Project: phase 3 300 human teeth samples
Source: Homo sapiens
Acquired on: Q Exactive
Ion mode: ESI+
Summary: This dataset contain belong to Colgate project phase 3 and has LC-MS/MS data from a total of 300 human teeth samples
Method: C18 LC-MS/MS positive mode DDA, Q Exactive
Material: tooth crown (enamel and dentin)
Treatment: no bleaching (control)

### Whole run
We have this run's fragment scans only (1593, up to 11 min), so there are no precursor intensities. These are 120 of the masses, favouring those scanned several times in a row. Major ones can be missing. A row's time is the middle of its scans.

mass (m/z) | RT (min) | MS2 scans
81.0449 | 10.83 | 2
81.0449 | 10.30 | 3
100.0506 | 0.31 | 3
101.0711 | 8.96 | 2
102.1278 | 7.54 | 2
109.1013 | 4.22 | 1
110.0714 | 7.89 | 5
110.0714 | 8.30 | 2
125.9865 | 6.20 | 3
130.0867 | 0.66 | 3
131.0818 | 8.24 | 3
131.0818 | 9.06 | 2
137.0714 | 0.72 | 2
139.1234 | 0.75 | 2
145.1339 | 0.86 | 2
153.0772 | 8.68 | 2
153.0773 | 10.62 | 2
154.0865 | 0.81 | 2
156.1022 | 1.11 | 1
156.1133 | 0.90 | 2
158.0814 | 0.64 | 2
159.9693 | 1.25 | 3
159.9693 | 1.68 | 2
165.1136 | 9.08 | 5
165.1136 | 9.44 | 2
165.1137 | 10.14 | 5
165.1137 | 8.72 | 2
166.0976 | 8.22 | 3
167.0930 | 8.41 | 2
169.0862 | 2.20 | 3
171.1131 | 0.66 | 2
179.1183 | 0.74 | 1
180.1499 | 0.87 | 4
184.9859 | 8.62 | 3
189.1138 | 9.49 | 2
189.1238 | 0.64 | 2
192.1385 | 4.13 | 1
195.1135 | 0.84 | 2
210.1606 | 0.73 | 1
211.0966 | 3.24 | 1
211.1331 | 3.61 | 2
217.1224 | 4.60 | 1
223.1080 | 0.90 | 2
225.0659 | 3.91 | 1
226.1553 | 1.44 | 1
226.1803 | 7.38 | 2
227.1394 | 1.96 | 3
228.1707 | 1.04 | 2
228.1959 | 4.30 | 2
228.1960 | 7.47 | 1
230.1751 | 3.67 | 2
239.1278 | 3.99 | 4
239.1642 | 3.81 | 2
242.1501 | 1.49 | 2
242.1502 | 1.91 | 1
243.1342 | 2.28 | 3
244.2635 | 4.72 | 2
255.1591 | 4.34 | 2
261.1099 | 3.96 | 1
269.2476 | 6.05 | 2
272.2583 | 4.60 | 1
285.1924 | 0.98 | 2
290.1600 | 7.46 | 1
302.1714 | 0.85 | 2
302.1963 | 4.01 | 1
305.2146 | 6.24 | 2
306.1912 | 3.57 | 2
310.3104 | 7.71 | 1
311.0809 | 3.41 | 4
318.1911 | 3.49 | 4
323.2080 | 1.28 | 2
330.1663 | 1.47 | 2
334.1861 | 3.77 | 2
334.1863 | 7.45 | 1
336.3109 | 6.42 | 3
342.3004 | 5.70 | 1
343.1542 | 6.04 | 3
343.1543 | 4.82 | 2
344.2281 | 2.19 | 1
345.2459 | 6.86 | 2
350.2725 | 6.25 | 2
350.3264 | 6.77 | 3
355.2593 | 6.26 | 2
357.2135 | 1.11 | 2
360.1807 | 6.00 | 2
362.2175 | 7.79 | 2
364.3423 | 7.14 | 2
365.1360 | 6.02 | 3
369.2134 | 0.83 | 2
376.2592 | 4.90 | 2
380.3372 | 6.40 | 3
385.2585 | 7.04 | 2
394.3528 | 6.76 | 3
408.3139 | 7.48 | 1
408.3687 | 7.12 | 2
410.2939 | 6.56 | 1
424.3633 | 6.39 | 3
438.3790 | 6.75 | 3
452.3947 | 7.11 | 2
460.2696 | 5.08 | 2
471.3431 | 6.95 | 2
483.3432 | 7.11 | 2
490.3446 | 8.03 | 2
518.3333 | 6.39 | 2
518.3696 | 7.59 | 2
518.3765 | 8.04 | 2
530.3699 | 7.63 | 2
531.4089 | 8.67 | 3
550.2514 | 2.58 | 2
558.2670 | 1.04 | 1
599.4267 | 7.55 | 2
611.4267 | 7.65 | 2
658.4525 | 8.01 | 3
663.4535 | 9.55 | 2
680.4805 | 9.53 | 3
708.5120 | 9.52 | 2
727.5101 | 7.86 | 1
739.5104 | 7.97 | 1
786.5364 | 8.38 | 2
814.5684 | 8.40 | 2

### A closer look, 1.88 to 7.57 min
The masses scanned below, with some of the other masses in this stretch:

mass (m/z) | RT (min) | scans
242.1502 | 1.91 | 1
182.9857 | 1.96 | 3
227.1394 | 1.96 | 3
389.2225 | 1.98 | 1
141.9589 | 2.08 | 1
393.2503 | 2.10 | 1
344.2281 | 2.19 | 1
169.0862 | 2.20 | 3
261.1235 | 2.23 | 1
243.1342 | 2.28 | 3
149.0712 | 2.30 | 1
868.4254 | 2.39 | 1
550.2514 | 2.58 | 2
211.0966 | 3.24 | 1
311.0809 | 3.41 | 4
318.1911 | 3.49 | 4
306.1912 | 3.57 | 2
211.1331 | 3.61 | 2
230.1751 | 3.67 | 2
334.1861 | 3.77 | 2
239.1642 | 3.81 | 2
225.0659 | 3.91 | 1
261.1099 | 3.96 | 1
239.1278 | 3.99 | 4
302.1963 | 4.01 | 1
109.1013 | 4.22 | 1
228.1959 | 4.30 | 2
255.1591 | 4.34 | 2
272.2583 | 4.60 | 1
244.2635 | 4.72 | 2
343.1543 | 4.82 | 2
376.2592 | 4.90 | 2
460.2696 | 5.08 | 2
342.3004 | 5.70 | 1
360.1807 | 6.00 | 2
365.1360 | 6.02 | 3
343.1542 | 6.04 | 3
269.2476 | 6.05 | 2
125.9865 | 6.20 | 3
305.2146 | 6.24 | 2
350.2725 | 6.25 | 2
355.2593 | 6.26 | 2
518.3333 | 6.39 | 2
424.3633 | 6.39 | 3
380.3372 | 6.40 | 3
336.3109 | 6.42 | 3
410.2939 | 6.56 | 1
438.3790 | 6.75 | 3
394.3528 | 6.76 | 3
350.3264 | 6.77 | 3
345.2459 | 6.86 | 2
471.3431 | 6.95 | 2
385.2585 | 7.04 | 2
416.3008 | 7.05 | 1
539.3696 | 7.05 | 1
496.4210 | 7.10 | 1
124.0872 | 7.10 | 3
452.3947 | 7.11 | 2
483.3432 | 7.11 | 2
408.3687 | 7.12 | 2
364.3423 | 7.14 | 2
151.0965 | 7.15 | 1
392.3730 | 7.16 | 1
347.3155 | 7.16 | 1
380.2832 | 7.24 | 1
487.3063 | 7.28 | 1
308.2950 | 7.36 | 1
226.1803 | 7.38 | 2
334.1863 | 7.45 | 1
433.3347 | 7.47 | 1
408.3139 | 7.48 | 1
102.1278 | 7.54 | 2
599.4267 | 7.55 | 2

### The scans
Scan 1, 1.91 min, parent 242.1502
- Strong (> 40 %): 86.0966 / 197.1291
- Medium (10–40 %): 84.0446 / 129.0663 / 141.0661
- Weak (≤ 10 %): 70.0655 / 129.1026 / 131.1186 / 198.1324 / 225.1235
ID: [M+H]+ of C11H19N3O3; a weak lead is CC(C)CC1NC(=O)C(CCC(N)=O)NC1=O or something close to it. Class: Carboxylic acids and derivatives.
Peak formulas, by exact mass: 225.1235 C11H17N2O3+ loss of NH3; 197.1291 C10H17N2O2+ loss of CH3NO; 141.0661 C6H9N2O2+ loss of C5H11NO; 129.0663 C5H9N2O2+ loss of C6H11NO; 86.0966 C5H12N+ loss of C6H8N2O3; 84.0446 C4H6NO+ loss of C7H14N2O2

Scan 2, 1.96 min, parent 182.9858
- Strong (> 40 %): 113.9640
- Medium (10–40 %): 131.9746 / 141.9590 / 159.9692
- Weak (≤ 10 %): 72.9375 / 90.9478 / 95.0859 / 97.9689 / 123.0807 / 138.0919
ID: Likely inorganic or metal-containing ion.

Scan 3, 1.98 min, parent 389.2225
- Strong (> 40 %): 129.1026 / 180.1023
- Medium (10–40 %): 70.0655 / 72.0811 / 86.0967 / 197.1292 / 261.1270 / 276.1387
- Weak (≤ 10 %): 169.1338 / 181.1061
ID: Formula candidates: C25H29N2O2+ 0.62. The first would be C25H28N2O2 as [M+H]+. Under C25H29N2O2+: peaks explained: 276.1387 C19H18NO+, 261.1270 C19H17O+, 197.1292 C10H17N2O2+, 180.1023 C10H14NO2+, 169.1338 C9H17N2O+, 129.1026 C6H13N2O+, 86.0967 C5H12N+, 72.0811 C4H10N+, 70.0655 C4H8N+.

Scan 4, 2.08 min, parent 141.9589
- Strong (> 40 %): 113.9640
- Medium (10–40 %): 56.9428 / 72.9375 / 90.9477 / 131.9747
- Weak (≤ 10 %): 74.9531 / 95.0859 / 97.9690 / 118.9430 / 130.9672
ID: Likely inorganic or metal-containing ion.

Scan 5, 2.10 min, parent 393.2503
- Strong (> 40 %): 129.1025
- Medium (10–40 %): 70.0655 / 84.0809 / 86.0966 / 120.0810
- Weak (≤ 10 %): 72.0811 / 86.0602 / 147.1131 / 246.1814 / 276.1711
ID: Likely Phe-Lys-Val, CC(C)C(NC(=O)C(CCCCN)NC(=O)C(N)Cc1ccccc1)C(=O)O or a close isomer (C20H32N4O4, [M+H]+). Class: Polypeptides.
Peak formulas, by exact mass: 246.1814 C11H24N3O3+ loss of C9H9NO; 129.1025 C6H13N2O+; 120.0810 C8H10N+; 86.0966 C5H12N+; 86.0602 C4H8NO+; 84.0809 C5H10N+; 72.0811 C4H10N+; 70.0655 C4H8N+

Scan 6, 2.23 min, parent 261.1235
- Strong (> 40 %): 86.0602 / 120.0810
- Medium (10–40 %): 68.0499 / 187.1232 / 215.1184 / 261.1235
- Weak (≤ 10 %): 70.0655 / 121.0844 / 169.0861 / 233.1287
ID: Likely cyclo(-L-Phe-D-6-Hyp), O=C1C(Cc2ccccc2)N=C(O)C2(O)CCCN12 or a close isomer (C14H16N2O3, [M+H]+). Class: Carboxylic acids and derivatives.
Peak formulas, by exact mass: 261.1235 precursor; 233.1287 C13H17N2O2+ loss of CO; 215.1184 C13H15N2O+ loss of CH2O2; 187.1232 C12H15N2+ loss of C2H2O3; 169.0861 C9H13O3+ loss of C5H4N2; 120.0810 C8H10N+ loss of C6H7NO3; 86.0602 C4H8NO+ loss of C10H9NO2; 70.0655 C4H8N+ loss of C10H9NO3; 68.0499 C4H6N+ loss of C10H11NO3
Chance of each structure for C14H16N2O3 [M+H]+: cyclo(-L-Phe-D-6-Hyp), O=C1C(Cc2ccccc2)N=C(O)C2(O)CCCN12: 0.15; cyclo(Phe-4-Hyp), O=C1C(Cc2ccccc2)N=C(O)C2CC(O)CN12: 0.15; 3S-hydroxylcyclo(S-Pro-S-Phe), O=C1NC(Cc2ccccc2)C(=O)N2C(O)CCC12: 0.08; not listed: 0.62

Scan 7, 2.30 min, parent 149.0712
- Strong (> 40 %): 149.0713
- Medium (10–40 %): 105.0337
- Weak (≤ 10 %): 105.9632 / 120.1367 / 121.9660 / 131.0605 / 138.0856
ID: C8H9N2O+; most likely C8H8N2O as [M+H]+. No structure assigned.
Peak formulas, by exact mass: 149.0713 precursor; 131.0605 C8H7N2+ loss of H2O; 105.0337 C7H5O+ loss of CH4N2

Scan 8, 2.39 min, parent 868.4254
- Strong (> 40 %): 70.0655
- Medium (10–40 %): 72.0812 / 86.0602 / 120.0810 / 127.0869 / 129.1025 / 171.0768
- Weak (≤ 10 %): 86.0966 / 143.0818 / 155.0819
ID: Best ion formula, uncertain: C46H58N7O10+.
Peak formulas, by exact mass: 171.0768 C7H11N2O3+; 155.0819 C7H11N2O2+; 143.0818 C6H11N2O2+; 129.1025 C6H13N2O+; 127.0869 C6H11N2O+; 120.0810 C8H10N+; 86.0966 C5H12N+; 86.0602 C4H8NO+; 72.0812 C4H10N+; 70.0655 C4H8N+

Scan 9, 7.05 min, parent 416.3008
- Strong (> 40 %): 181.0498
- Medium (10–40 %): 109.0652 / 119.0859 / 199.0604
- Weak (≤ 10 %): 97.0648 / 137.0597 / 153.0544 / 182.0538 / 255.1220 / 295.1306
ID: Fragments with one fitting formula: 119.0859 C9H11+, 109.0652 C7H9O+.

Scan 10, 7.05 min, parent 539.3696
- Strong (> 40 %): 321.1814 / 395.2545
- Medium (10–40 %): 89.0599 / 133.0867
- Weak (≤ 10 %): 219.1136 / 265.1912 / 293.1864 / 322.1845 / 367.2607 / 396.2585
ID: Fragments with one fitting formula: 133.0867 C6H13O3+, 89.0599 C4H9O2+. Formula candidates: C29H51N2O7+ 0.45.

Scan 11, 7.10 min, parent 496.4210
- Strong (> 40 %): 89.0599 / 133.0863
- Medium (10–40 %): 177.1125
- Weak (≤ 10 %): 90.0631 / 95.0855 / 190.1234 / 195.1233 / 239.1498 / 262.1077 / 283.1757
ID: C26H58NO7+; most likely C26H54O7 as [M+NH4]+. No structure assigned.
Peak formulas, by exact mass: 283.1757 C12H27O7+; 239.1498 C10H23O6+

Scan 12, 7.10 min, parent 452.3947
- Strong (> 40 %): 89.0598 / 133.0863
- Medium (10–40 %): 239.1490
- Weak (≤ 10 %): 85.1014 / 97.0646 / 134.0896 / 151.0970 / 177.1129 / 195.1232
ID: Likely CCCCCCCCCCCCCCOCCOCCOCCOCCOCCO or a close isomer (C24H50O6, [M+NH4]+). Class: Organooxygen compounds.
Peak formulas, by exact mass: 239.1490 C10H23O6+; 195.1232 C8H19O5+; 151.0970 C6H15O4+

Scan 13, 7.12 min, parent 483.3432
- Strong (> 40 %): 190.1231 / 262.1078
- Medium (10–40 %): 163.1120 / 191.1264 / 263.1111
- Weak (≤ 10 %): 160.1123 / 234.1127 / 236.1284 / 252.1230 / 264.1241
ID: Best ion formula, uncertain: C26H47N2O6+. Another ion of the same compound would help confirm this.
Peak formulas, by exact mass: 264.1241 C14H18NO4+; 262.1078 C14H16NO4+; 252.1230 C13H18NO4+; 236.1284 C13H18NO3+; 234.1127 C13H16NO3+; 190.1231 C12H16NO+; 163.1120 C11H15O+; 160.1123 C11H14N+

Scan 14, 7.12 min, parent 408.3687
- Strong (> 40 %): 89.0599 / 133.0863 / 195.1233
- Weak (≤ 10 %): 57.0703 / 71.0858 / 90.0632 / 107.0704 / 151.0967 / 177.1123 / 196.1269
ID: [M+NH4]+ of C22H46O5; a weak lead is 2-[2-[2-(2-tetradecoxyethoxy)ethoxy]ethoxy]ethanol, CCCCCCCCCCCCCCOCCOCCOCCOCCO or something close to it. Class: Organooxygen compounds.
Peak formulas, by exact mass: 195.1233 C8H19O5+; 151.0967 C6H15O4+; 107.0704 C4H11O3+

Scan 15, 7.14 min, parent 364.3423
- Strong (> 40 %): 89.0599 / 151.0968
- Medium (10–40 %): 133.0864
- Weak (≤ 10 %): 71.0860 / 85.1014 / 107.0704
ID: [M+NH4]+ of C20H42O4; a weak lead is 2-[2-(2-tetradecoxyethoxy)ethoxy]ethanol, CCCCCCCCCCCCCCOCCOCCOCCO or something close to it. Class: Organooxygen compounds.
Peak formulas, by exact mass: 151.0968 C6H15O4+; 107.0704 C4H11O3+

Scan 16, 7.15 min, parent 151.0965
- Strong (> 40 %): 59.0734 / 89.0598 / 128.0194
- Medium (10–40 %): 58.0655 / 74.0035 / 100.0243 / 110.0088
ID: Likely Triethylene glycol, OCCOCCOCCO (C6H14O4, [M+H]+). Some main peaks are unassigned, so the spectrum may be mixed.

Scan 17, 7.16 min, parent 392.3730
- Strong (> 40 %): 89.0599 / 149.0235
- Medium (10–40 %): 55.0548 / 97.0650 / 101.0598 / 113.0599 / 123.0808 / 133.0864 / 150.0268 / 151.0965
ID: [M+NH4]+ of C22H46O4; a weak lead is 2-[2-(2-hexadecoxyethoxy)ethoxy]ethanol, CCCCCCCCCCCCCCCCOCCOCCOCCO or something close to it. This scan alone may not settle the call.
Peak formulas, by exact mass: 151.0965 C6H15O4+; 123.0808 C8H11O+; 113.0599 C6H9O2+; 101.0598 C5H9O2+; 97.0650 C6H9O+; 55.0548 C4H7+

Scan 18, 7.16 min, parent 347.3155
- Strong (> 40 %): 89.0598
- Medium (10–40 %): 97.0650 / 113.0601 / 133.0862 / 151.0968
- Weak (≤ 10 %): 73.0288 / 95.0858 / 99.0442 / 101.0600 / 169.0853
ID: Elutes with scan 15, and the two masses fit one molecule, C20H42O4, as [M+NH4]+ there and [M+H]+ here. [M+H]+ of C20H42O4; a weak lead is 2-[2-(2-tetradecoxyethoxy)ethoxy]ethanol, CCCCCCCCCCCCCCOCCOCCOCCO or something close to it. Class: Organooxygen compounds.
Peak formulas, by exact mass: 151.0968 C6H15O4+ loss of C14H28; 113.0601 C6H9O2+; 101.0600 C5H9O2+; 99.0442 C5H7O2+; 97.0650 C6H9O+; 95.0858 C7H11+; 73.0288 C3H5O2+

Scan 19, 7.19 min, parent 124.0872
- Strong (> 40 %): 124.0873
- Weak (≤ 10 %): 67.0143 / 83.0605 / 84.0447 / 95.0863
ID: The ion is C6H10N3+.

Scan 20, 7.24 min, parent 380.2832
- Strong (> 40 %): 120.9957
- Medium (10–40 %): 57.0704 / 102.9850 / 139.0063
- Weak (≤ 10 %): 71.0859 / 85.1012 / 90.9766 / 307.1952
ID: C19H42NO4S+; most likely C19H38O4S as [M+NH4]+. No structure assigned.
Peak formulas, by exact mass: 139.0063 C3H7O4S+; 120.9957 C3H5O3S+; 102.9850 C3H3O2S+; 85.1012 C6H13+; 71.0859 C5H11+; 57.0704 C4H9+

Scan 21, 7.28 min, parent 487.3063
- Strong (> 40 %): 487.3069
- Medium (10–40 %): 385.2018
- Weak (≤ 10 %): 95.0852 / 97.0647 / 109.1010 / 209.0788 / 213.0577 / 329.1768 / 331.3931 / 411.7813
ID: Best ion formula, uncertain: C29H43O6+.
Peak formulas, by exact mass: 487.3069 precursor; 385.2018 C23H29O5+ loss of C6H14O; 329.1768 C20H25O4+ loss of C9H18O2; 109.1010 C8H13+; 97.0647 C6H9O+; 95.0852 C7H11+

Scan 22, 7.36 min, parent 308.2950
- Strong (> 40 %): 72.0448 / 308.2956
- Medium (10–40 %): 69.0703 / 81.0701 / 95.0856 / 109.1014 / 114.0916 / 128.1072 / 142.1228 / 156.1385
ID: A weak lead: FA 18:2 amide of dimethylamine, C20H37NO, [M+H]+.
Peak formulas, by exact mass: 308.2956 precursor; 156.1385 C9H18NO+ loss of C11H20; 142.1228 C8H16NO+ loss of C12H22; 128.1072 C7H14NO+ loss of C13H24; 114.0916 C6H12NO+ loss of C14H26; 109.1014 C8H13+ loss of C12H25NO; 95.0856 C7H11+; 81.0701 C6H9+; 72.0448 C3H6NO+; 69.0703 C5H9+

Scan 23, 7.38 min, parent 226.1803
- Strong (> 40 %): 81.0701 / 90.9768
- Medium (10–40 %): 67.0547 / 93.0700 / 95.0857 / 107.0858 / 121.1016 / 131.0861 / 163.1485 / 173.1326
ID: The ion is C13H24NO2+. This scan alone may not settle the call.
Peak formulas, by exact mass: 173.1326 C13H17+ loss of 2 H2O + NH3; 163.1485 C12H19+ loss of CH5NO2; 131.0861 C10H11+; 121.1016 C9H13+ loss of C4H11NO2; 107.0858 C8H11+ loss of C5H13NO2; 95.0857 C7H11+ loss of C6H13NO2; 93.0700 C7H9+ loss of C6H15NO2; 81.0701 C6H9+ loss of C7H15NO2; 67.0547 C5H7+ loss of C8H17NO2

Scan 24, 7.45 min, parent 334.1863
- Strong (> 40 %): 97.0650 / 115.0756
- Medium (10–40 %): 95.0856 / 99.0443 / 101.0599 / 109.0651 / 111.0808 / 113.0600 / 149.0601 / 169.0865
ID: C15H28NO7+; most likely C15H24O7 as [M+NH4]+. No structure assigned.
Peak formulas, by exact mass: 169.0865 C9H13O3+ loss of C6H15NO4; 149.0601 C9H9O2+; 115.0756 C6H11O2+; 113.0600 C6H9O2+; 111.0808 C7H11O+; 109.0651 C7H9O+; 101.0599 C5H9O2+; 99.0443 C5H7O2+; 97.0650 C6H9O+; 95.0856 C7H11+
Chance of each structure for C15H24O7 [M+NH4]+: CC1(C)OCC(C2OC(C)(C)OC2C2OC(C)(C)OC2=O)O1: 0.11; not listed: 0.89

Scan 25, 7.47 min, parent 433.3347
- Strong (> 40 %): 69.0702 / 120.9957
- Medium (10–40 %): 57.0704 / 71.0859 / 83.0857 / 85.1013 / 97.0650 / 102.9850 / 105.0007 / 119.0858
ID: Formula candidates: C24H49O4S+ 0.55. The first would be C24H48O4S as [M+H]+. Under C24H49O4S+: assigned ions: 120.9957 C3H5O3S+, 119.0858 C9H11+, 105.0007 C3H5O2S+, 102.9850 C3H3O2S+, 97.0650 C6H9O+, 85.1013 C6H13+, 83.0857 C6H11+, 71.0859 C5H11+, 69.0702 C5H9+, 57.0704 C4H9+.

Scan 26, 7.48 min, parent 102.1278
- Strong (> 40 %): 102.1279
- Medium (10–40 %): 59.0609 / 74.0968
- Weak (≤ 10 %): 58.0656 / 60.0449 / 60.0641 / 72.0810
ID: The ion is C6H16N+.

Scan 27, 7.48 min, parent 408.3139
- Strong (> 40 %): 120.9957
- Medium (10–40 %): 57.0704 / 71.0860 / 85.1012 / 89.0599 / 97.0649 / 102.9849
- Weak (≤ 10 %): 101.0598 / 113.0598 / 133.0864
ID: C21H46NO4S+; most likely C21H42O4S as [M+NH4]+. No structure assigned.
Peak formulas, by exact mass: 120.9957 C3H5O3S+; 113.0598 C6H9O2+; 102.9849 C3H3O2S+; 101.0598 C5H9O2+; 97.0649 C6H9O+; 85.1012 C6H13+; 71.0860 C5H11+; 57.0704 C4H9+

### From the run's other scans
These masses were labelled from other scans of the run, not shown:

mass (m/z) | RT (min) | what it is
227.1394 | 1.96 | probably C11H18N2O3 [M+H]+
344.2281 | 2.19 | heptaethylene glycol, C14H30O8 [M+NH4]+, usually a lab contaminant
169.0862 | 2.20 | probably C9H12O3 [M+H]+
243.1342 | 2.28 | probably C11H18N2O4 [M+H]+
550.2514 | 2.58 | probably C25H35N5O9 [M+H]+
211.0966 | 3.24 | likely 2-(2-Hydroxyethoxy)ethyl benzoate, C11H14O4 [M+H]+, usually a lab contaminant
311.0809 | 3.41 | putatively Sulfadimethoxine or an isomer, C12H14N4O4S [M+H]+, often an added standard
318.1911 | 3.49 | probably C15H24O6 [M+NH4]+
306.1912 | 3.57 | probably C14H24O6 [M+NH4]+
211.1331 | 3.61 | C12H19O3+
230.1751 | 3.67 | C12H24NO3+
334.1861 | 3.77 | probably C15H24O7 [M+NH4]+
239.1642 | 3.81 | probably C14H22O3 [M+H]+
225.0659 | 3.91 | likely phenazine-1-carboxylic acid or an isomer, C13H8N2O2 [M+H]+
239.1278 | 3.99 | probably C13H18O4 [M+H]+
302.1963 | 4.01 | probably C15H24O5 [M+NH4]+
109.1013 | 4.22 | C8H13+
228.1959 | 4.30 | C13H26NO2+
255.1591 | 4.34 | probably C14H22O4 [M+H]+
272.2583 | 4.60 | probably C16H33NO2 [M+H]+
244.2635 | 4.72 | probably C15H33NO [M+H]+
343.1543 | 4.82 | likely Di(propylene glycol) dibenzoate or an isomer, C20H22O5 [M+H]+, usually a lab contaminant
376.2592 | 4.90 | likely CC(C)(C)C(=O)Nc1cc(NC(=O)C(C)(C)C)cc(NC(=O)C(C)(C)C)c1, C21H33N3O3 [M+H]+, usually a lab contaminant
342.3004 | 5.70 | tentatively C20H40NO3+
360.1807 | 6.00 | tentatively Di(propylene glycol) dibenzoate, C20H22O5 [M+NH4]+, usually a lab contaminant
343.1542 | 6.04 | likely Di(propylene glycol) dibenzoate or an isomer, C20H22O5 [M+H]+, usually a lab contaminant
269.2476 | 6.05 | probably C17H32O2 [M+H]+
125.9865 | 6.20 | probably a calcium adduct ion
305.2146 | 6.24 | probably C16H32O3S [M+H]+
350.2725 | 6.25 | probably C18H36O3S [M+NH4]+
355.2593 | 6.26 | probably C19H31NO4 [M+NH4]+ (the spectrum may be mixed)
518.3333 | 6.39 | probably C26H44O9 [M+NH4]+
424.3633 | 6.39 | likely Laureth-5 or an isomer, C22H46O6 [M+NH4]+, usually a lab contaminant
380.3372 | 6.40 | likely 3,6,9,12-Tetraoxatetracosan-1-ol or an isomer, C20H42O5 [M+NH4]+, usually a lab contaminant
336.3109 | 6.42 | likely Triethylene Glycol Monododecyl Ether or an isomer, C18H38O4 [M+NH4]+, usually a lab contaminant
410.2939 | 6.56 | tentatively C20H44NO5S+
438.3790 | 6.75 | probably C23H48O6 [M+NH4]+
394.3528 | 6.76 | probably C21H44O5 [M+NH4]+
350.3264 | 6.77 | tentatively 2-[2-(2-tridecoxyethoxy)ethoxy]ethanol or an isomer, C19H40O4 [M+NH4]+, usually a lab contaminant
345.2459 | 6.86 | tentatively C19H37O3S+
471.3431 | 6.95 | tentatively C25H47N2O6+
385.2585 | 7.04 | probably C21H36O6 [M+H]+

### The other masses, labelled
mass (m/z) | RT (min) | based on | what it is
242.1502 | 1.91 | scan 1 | tentatively CC(C)CC1NC(=O)C(CCC(N)=O)NC1=O or an isomer, C11H19N3O3 [M+H]+
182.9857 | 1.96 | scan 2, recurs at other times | probably an inorganic or metal-containing ion (perhaps background, or a peak's tail)
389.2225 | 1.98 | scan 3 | not assigned
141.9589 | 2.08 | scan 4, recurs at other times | probably an inorganic or metal-containing ion (perhaps background, or a peak's tail)
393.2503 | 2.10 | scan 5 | likely Phe-Lys-Val or an isomer, C20H32N4O4 [M+H]+
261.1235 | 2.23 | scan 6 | likely cyclo(-L-Phe-D-6-Hyp) or an isomer, C14H16N2O3 [M+H]+
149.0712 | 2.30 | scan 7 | probably C8H8N2O [M+H]+
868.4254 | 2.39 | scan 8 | tentatively C46H58N7O10+
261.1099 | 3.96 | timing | probably [M+Na]+ of the molecule that gives 239.1278 (C13H18O4)
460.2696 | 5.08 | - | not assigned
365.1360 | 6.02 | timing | probably [M+Na]+ of the molecule that gives 343.1542 (likely Di(propylene glycol) dibenzoate or an isomer), usually a lab contaminant
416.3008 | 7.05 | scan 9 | not assigned
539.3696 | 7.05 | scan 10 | not assigned
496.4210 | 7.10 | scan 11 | probably C26H54O7 [M+NH4]+
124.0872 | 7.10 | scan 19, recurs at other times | probably C6H10N3+ (perhaps background, or a peak's tail)
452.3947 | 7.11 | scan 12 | likely CCCCCCCCCCCCCCOCCOCCOCCOCCOCCO or an isomer, C24H50O6 [M+NH4]+, usually a lab contaminant
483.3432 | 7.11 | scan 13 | tentatively C26H47N2O6+
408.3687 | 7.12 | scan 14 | tentatively 2-[2-[2-(2-tetradecoxyethoxy)ethoxy]ethoxy]ethanol or an isomer, C22H46O5 [M+NH4]+, usually a lab contaminant
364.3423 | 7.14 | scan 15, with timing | probably [M+NH4]+ of the molecule that gives 347.3155 (tentatively 2-[2-(2-tetradecoxyethoxy)ethoxy]ethanol or an isomer), usually a lab contaminant
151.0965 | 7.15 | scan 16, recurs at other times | likely Triethylene glycol, C6H14O4 [M+H]+ (the spectrum may be mixed), usually a lab contaminant (perhaps background, or a peak's tail)
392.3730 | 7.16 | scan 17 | tentatively 2-[2-(2-hexadecoxyethoxy)ethoxy]ethanol or an isomer, C22H46O4 [M+NH4]+, usually a lab contaminant
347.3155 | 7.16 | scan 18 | tentatively 2-[2-(2-tetradecoxyethoxy)ethoxy]ethanol or an isomer, C20H42O4 [M+H]+, usually a lab contaminant
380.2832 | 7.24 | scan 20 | probably C19H38O4S [M+NH4]+
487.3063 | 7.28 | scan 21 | tentatively C29H43O6+
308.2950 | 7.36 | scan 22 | tentatively FA 18:2 amide of dimethylamine, C20H37NO [M+H]+
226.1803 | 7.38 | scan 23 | probably C13H24NO2+
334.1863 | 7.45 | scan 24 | probably C15H24O7 [M+NH4]+
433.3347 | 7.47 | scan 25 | not assigned
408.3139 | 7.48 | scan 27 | probably C21H42O4S [M+NH4]+
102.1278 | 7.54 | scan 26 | probably C6H16N+
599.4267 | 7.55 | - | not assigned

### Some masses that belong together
- At 3.99 min, 2 masses probably come from one molecule, C13H18O4: 239.1278 [M+H]+ and 261.1099 [M+Na]+.
- At 6.04 min, 2 masses probably come from one molecule, likely Di(propylene glycol) dibenzoate or an isomer (C20H22O5), usually a lab contaminant: 343.1542 [M+H]+ and 365.1360 [M+Na]+.
- At 7.16 min, 2 masses probably come from one molecule, tentatively 2-[2-(2-tetradecoxyethoxy)ethoxy]ethanol or an isomer (C20H42O4), usually a lab contaminant: 347.3155 [M+H]+ and 364.3423 [M+NH4]+.